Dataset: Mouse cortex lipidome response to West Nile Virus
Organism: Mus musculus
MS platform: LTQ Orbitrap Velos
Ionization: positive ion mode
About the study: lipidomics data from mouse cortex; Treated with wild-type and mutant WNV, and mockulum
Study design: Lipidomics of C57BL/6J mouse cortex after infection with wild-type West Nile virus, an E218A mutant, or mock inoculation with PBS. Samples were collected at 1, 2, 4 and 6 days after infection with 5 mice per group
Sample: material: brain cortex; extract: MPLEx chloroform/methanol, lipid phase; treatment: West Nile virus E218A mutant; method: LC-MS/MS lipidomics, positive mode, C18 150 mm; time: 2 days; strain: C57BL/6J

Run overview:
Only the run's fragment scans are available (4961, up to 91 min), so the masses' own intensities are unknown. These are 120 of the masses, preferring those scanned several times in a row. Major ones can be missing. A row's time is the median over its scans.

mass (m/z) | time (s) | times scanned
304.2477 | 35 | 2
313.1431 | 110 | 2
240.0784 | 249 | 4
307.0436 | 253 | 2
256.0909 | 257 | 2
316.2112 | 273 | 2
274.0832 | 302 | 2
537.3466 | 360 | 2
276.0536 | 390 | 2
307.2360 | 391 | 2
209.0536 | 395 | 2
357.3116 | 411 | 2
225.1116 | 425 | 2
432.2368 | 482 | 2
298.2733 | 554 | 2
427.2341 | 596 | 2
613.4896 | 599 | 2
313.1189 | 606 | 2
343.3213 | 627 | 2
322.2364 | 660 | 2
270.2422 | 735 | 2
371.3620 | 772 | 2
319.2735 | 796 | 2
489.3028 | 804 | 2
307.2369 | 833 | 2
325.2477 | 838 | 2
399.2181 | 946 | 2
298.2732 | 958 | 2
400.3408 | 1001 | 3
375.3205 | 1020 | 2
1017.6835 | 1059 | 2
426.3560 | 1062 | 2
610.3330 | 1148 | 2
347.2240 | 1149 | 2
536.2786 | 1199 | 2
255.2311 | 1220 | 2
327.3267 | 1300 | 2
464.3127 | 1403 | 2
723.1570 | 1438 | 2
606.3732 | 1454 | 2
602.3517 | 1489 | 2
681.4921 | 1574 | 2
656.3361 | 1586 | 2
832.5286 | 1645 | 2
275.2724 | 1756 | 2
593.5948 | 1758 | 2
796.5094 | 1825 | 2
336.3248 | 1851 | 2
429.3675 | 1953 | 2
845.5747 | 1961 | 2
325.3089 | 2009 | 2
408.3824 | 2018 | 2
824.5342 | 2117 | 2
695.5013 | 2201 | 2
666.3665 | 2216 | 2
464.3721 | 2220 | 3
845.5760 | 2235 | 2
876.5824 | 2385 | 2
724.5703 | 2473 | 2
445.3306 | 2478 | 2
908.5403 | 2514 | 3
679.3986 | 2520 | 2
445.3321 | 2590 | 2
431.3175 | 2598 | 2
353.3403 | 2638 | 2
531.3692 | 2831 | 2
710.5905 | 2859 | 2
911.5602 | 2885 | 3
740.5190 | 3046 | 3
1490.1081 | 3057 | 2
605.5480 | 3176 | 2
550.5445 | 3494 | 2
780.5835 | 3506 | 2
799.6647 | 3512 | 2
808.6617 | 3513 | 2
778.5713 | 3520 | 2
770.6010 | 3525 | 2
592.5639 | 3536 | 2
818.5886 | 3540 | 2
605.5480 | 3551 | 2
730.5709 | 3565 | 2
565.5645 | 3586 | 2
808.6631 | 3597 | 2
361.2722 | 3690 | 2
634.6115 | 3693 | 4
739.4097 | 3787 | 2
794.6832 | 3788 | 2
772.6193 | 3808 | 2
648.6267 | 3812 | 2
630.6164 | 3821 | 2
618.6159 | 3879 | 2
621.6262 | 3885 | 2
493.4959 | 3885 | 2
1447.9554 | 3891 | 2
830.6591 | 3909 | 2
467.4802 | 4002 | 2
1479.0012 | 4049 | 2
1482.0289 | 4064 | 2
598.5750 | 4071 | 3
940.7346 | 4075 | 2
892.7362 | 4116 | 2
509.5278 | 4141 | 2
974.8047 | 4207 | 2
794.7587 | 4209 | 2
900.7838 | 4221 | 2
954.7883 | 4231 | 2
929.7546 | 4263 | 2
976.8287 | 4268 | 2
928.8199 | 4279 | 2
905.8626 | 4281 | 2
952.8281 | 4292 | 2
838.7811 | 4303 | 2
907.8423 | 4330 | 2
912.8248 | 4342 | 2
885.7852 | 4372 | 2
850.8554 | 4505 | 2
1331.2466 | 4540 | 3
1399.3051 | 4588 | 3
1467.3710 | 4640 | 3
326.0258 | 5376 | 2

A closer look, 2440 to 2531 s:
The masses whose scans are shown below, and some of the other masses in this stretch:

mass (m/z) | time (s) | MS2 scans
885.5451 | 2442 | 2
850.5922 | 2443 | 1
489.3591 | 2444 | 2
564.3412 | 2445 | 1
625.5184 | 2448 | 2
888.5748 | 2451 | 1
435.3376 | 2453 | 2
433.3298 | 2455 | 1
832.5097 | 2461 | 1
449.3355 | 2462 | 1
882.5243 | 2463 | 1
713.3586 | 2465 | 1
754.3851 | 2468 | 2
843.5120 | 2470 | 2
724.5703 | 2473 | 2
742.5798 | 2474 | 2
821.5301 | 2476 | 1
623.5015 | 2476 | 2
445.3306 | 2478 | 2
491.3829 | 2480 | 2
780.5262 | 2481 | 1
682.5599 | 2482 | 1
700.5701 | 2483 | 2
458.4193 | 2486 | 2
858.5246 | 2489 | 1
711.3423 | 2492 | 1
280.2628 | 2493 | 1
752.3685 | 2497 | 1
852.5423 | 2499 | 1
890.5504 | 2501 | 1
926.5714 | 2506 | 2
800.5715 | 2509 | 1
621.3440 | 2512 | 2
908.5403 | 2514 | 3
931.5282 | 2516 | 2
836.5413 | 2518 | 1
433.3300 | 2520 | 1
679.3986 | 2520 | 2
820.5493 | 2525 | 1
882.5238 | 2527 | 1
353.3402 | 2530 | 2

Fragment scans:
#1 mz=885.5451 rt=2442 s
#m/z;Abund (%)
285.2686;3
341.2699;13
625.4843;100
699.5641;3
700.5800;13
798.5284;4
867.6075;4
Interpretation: Ion C47H82O13P+, likely [M+H]+ of C47H81O13P; structure open. Estimated probability 0.92. Likely class: Glycerophospholipids. This scan alone may not settle the call.
Annotated peaks: m/z 625.4843 C40H65O5+; m/z 341.2699 C20H37O4+

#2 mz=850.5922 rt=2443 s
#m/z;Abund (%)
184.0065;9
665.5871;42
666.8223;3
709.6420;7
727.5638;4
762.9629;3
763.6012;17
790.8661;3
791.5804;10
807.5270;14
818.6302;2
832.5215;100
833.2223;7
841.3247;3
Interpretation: Best ion formula, uncertain: C48H85NO9P+. Some main peaks are unassigned, so the spectrum may be mixed.

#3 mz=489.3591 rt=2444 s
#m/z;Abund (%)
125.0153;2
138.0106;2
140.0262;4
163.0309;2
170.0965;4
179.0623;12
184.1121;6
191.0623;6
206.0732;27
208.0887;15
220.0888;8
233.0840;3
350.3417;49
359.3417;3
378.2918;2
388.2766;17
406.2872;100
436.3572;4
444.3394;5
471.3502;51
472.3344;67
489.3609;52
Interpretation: Neutral losses: NH3 to 472.3344, H2O to 471.3502. Ranked ion formulas (unconfirmed): C30H50ClN2O+ 0.27.

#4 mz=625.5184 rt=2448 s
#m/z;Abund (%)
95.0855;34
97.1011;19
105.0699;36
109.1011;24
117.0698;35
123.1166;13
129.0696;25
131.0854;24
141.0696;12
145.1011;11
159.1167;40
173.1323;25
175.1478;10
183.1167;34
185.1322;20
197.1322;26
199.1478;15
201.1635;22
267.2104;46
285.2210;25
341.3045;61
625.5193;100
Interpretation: Ion C41H69O4+, likely [M+H-H2O]+ of C41H70O5; structure open. Estimated probability 0.84. Likely class: Glycerolipids.
Annotated peaks: m/z 625.5193 precursor; m/z 341.3045 C21H41O3+; m/z 285.2210 C20H29O+; m/z 267.2104 C20H27+; m/z 201.1635 C15H21+; m/z 199.1478 C15H19+; m/z 197.1322 C15H17+; m/z 185.1322 C14H17+; m/z 183.1167 C14H15+; m/z 175.1478 C13H19+; m/z 173.1323 C13H17+; m/z 159.1167 C12H15+; m/z 145.1011 C11H13+; m/z 141.0696 C11H9+; m/z 131.0854 C10H11+; m/z 129.0696 C10H9+; m/z 123.1166 C9H15+; m/z 117.0698 C9H9+; m/z 109.1011 C8H13+; m/z 105.0699 C8H9+; m/z 97.1011 C7H13+; m/z 95.0855 C7H11+

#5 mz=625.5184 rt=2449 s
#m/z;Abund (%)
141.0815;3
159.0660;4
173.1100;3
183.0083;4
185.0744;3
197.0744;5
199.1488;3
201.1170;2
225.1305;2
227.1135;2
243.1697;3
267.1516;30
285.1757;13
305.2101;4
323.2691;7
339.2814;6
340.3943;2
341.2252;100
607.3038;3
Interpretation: Ion C41H69O4+, likely [M+H-H2O]+ of C41H70O5; structure open. This scan alone may not settle the call. Estimated probability 0.78.
Annotated peaks: m/z 341.2252 C26H29+; m/z 159.0660 C7H11O4+

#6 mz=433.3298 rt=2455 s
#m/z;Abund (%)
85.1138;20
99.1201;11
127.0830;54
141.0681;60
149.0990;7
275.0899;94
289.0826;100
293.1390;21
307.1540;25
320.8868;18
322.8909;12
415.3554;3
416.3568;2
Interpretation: Best ion formula, uncertain: C27H45O4+. Another ion of the same compound would help confirm this. Some main peaks are unassigned, so the spectrum may be mixed.

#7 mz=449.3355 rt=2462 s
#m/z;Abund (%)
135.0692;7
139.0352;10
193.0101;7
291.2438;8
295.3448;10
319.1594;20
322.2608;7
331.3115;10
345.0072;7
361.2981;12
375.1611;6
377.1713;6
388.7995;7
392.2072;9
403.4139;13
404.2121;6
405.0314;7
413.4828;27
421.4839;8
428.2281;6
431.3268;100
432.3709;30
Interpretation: Best ion formula, uncertain: C26H45N2O4+. Estimated probability 0.87.
Annotated peaks: m/z 431.3268 C26H43N2O3+ (loss of H2O); m/z 361.2981 C23H39NO2+•; m/z 331.3115 C22H39N2+; m/z 291.2438 C18H31N2O+

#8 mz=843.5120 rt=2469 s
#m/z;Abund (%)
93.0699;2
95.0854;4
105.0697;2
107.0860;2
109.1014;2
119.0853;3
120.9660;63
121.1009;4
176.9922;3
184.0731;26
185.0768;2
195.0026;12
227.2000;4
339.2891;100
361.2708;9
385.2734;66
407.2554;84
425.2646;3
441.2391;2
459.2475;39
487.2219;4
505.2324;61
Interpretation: Best ion formula, uncertain: C46H77NaO10P+.
Annotated peaks: m/z 459.2475 C21H41NaO7P+; m/z 385.2734 C25H37O3+; m/z 361.2708 C21H38NaO3+; m/z 339.2891 C21H39O3+; m/z 227.2000 C14H27O2+; m/z 195.0026 C3H9NaO6P+

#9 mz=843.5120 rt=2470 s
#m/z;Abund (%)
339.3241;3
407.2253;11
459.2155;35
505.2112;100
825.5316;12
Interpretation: Best ion formula, uncertain: C46H77NaO10P+. This scan alone may not settle the call.

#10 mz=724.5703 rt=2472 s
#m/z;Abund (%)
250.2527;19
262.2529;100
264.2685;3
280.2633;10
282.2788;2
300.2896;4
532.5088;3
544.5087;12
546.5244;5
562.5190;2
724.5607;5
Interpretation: A weak lead: HexCer 36:3;O2, C42H77NO8, [M+H]+. Estimated probability 0.64.
Annotated peaks: m/z 546.5244 C36H68NO2+; m/z 544.5087 C36H66NO2+; m/z 280.2633 C18H34NO+; m/z 262.2529 C18H32N+; m/z 250.2527 C17H32N+

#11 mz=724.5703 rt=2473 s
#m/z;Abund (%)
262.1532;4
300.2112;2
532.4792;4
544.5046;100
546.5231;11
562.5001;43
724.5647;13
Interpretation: A weak lead: HexCer 36:3;O2, C42H77NO8, [M+H]+. Estimated probability 0.68.
Annotated peaks: m/z 724.5647 precursor; m/z 562.5001 C39H64NO+; m/z 546.5231 C36H68NO2+

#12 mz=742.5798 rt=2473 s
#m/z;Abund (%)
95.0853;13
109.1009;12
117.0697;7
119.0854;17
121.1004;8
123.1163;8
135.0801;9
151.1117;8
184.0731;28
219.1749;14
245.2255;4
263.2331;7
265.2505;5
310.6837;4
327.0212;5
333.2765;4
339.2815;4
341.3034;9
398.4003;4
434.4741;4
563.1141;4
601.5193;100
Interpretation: Best ion formula, uncertain: C42H80NO9+. Another ion of the same compound would help confirm this. Estimated probability 0.74.
Annotated peaks: m/z 601.5193 C39H69O4+; m/z 398.4003 C25H52NO2+; m/z 341.3034 C21H41O3+; m/z 245.2255 C18H29+; m/z 219.1749 C15H23O+; m/z 151.1117 C10H15O+; m/z 135.0801 C9H11O+; m/z 123.1163 C9H15+; m/z 121.1004 C9H13+; m/z 119.0854 C9H11+; m/z 117.0697 C9H9+; m/z 109.1009 C8H13+; m/z 95.0853 C7H11+

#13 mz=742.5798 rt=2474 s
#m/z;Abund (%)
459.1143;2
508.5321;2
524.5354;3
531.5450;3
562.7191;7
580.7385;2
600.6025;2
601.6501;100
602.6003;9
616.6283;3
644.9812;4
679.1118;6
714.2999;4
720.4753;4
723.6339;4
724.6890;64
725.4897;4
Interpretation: Best ion formula, uncertain: C42H80NO9+. Another ion of the same compound would help confirm this. Some main peaks are unassigned, so the spectrum may be mixed.

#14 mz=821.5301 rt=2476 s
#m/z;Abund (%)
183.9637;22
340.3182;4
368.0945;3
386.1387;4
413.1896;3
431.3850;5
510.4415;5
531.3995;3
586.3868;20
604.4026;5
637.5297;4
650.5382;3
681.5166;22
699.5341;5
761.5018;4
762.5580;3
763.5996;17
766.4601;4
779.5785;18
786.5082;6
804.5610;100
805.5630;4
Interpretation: Best ion formula, uncertain: C46H78O10P+. Another ion of the same compound would help confirm this. Some main peaks are unassigned, so the spectrum may be mixed.

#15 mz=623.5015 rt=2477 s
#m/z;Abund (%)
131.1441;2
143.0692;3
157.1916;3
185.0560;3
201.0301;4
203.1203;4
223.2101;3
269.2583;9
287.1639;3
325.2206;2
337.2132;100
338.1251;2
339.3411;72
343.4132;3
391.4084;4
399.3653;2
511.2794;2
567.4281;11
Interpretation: The ion is C41H67O4+. This scan alone may not settle the call.

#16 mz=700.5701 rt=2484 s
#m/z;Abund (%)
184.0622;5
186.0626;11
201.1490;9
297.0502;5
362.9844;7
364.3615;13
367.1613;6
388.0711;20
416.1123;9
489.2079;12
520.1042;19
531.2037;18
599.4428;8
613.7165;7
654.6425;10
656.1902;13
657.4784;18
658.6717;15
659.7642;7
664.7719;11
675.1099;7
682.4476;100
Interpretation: Best ion formula, uncertain: C40H78NO8+. Some main peaks are unassigned, so the spectrum may be mixed.

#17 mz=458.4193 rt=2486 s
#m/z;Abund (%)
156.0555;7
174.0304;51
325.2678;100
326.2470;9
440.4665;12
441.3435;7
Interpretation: The ion is C27H56NO4+. This scan alone may not settle the call. Some main peaks are unassigned, so the spectrum may be mixed.

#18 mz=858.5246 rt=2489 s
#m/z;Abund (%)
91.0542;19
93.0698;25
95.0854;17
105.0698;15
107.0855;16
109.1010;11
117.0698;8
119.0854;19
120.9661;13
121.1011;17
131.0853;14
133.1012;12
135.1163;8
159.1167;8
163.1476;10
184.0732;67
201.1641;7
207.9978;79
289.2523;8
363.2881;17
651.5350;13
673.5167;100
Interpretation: Ion C46H78NNaO10P+, likely [M+Na]+ of C46H78NO10P; structure open. Estimated probability 0.89.
Annotated peaks: m/z 289.2523 C20H33O+; m/z 207.9978 C3H8NNaO6P+; m/z 201.1641 C15H21+; m/z 163.1476 C12H19+; m/z 159.1167 C12H15+; m/z 135.1163 C10H15+; m/z 133.1012 C10H13+; m/z 131.0853 C10H11+; m/z 121.1011 C9H13+; m/z 119.0854 C9H11+; m/z 117.0698 C9H9+; m/z 109.1010 C8H13+; m/z 107.0855 C8H11+; m/z 105.0698 C8H9+; m/z 95.0854 C7H11+; m/z 93.0698 C7H9+; m/z 91.0542 C7H7+

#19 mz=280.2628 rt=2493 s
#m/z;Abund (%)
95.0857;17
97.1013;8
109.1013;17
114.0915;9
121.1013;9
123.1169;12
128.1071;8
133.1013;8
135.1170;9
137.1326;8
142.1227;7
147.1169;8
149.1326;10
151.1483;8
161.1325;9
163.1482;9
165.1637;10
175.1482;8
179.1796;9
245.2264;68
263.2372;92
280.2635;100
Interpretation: Probably FA 18:2 amide, C18H33NO, as [M+H]+. Estimated probability 0.72.
Annotated peaks: m/z 280.2635 precursor; m/z 263.2372 C18H31O+ (loss of NH3); m/z 245.2264 C18H29+ (loss of H2O + NH3); m/z 179.1796 C13H23+; m/z 165.1637 C12H21+; m/z 163.1482 C12H19+; m/z 151.1483 C11H19+; m/z 149.1326 C11H17+; m/z 147.1169 C11H15+; m/z 142.1227 C8H16NO+; m/z 137.1326 C10H17+; m/z 135.1170 C10H15+; m/z 133.1013 C10H13+; m/z 128.1071 C7H14NO+; m/z 123.1169 C9H15+; m/z 121.1013 C9H13+; m/z 114.0915 C6H12NO+; m/z 109.1013 C8H13+; m/z 97.1013 C7H13+; m/z 95.0857 C7H11+

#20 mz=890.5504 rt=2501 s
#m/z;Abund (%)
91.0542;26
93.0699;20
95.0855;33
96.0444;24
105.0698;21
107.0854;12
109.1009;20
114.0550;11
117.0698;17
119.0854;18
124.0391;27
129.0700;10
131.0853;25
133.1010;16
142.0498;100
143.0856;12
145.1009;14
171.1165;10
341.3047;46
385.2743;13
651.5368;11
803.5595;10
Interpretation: By mass alone: 171.1165 C13H15+, 145.1009 C11H13+, 143.0856 C11H11+, 142.0498 C6H8NO3+, 133.1010 C10H13+, 131.0853 C10H11+, 129.0700 C10H9+, 119.0854 C9H11+, 117.0698 C9H9+, 114.0550 C5H8NO2+, 109.1009 C8H13+, 107.0854 C8H11+, 105.0698 C8H9+, 96.0444 C5H6NO+, 95.0855 C7H11+, 93.0699 C7H9+, 91.0542 C7H7+. Often a marker: 91.0542 (benzyl or tropylium); isomers are possible.

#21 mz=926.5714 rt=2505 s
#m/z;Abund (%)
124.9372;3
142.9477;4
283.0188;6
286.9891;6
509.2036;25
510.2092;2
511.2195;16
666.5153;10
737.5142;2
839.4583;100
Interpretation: Best ion formula, uncertain: C49H85NO13P+. Another ion of the same compound would help confirm this.

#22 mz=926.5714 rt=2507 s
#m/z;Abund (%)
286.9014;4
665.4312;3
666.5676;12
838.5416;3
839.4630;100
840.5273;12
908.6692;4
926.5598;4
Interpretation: Best ion formula, uncertain: C49H85NO13P+. Another ion of the same compound would help confirm this.

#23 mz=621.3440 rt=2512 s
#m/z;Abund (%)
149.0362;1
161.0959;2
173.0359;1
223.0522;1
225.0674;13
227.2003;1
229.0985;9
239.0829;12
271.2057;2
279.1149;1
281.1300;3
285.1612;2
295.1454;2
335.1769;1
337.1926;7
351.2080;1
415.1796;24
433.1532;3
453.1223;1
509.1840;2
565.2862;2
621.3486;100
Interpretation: Ranked ion formulas (unconfirmed): C34H55O6P2+ 0.44.

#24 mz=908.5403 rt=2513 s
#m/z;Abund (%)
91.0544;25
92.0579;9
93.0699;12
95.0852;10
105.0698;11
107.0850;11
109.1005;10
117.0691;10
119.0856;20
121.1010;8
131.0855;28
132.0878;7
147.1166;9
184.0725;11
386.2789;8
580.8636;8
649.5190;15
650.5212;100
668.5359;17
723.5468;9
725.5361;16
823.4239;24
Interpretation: By mass alone: 147.1166 C11H15+, 131.0855 C10H11+, 121.1010 C9H13+, 119.0856 C9H11+, 117.0691 C9H9+, 109.1005 C8H13+, 107.0850 C8H11+, 105.0698 C8H9+, 95.0852 C7H11+, 93.0699 C7H9+, 91.0544 C7H7+. Often a marker: 91.0544 (benzyl or tropylium); isomers are possible.

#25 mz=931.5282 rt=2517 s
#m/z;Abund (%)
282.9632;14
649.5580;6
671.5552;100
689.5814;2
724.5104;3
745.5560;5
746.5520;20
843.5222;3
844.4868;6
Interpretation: Ion C49H81NaO13P+, likely [M+Na]+ of C49H81O13P; structure open. This scan alone may not settle the call. Estimated probability 0.92.

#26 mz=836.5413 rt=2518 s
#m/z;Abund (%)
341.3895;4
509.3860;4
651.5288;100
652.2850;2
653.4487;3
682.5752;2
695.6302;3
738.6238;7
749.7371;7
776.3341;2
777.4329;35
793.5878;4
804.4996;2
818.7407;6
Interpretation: Best ion formula, uncertain: C46H79NO10P+. Estimated probability 0.74. Likely class: Glycerophospholipids.

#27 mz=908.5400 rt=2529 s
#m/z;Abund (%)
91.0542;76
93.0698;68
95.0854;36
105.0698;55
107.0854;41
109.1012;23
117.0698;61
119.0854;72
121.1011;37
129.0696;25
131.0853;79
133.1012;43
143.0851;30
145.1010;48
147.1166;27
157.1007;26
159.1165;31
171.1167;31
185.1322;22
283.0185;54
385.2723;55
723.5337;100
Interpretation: Level 3: PS 46:12 | C52H78NO10P | [M+H]+.
Annotated peaks: m/z 185.1322 C14H17+; m/z 171.1167 C13H15+; m/z 159.1165 C12H15+; m/z 157.1007 C12H13+; m/z 147.1166 C11H15+; m/z 145.1010 C11H13+; m/z 143.0851 C11H11+; m/z 133.1012 C10H13+; m/z 131.0853 C10H11+; m/z 129.0696 C10H9+; m/z 121.1011 C9H13+; m/z 119.0854 C9H11+; m/z 117.0698 C9H9+; m/z 109.1012 C8H13+; m/z 107.0854 C8H11+; m/z 105.0698 C8H9+; m/z 95.0854 C7H11+; m/z 93.0698 C7H9+; m/z 91.0542 C7H7+

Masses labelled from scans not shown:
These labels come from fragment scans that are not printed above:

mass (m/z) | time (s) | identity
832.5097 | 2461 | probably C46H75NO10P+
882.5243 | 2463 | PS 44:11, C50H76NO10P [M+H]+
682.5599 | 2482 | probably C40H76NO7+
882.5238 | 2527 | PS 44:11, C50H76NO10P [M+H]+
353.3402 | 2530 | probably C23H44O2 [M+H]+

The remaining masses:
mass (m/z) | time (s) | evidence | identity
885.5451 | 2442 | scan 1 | probably C47H81O13P [M+H]+
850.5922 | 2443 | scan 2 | tentatively C48H85NO9P+ (the spectrum may be mixed)
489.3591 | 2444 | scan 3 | no label
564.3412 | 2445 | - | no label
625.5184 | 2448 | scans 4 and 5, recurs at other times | probably C41H70O5 [M+H-H2O]+ (perhaps background, or a peak's tail)
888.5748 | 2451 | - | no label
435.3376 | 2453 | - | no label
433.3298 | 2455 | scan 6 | tentatively C27H45O4+ (the spectrum may be mixed)
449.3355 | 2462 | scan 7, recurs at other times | tentatively C26H45N2O4+ (perhaps background, or a peak's tail)
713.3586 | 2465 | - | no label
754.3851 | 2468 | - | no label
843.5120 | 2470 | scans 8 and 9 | tentatively C46H77NaO10P+
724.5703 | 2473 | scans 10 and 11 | tentatively HexCer 36:3;O2, C42H77NO8 [M+H]+
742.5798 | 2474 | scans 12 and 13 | tentatively C42H80NO9+
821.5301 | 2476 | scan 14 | tentatively C46H78O10P+ (the spectrum may be mixed)
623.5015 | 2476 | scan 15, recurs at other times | probably C41H67O4+ (perhaps background, or a peak's tail)
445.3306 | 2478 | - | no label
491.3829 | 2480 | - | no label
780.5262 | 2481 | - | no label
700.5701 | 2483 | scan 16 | tentatively C40H78NO8+ (the spectrum may be mixed)
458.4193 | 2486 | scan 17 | probably C27H56NO4+ (the spectrum may be mixed)
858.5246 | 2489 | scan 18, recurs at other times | probably C46H78NO10P [M+Na]+ (perhaps background, or a peak's tail)
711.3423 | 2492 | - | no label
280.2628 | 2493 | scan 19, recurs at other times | likely FA 18:2 amide, C18H33NO [M+H]+ (perhaps background, or a peak's tail)
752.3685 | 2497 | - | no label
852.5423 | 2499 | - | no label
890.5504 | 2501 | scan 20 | no label
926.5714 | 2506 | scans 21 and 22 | tentatively C49H85NO13P+
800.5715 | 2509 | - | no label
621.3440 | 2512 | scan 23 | no label
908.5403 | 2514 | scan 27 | PS 46:12, C52H78NO10P [M+H]+
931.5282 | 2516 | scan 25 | probably C49H81O13P [M+Na]+
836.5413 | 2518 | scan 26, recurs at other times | tentatively C46H79NO10P+ (perhaps background, or a peak's tail)
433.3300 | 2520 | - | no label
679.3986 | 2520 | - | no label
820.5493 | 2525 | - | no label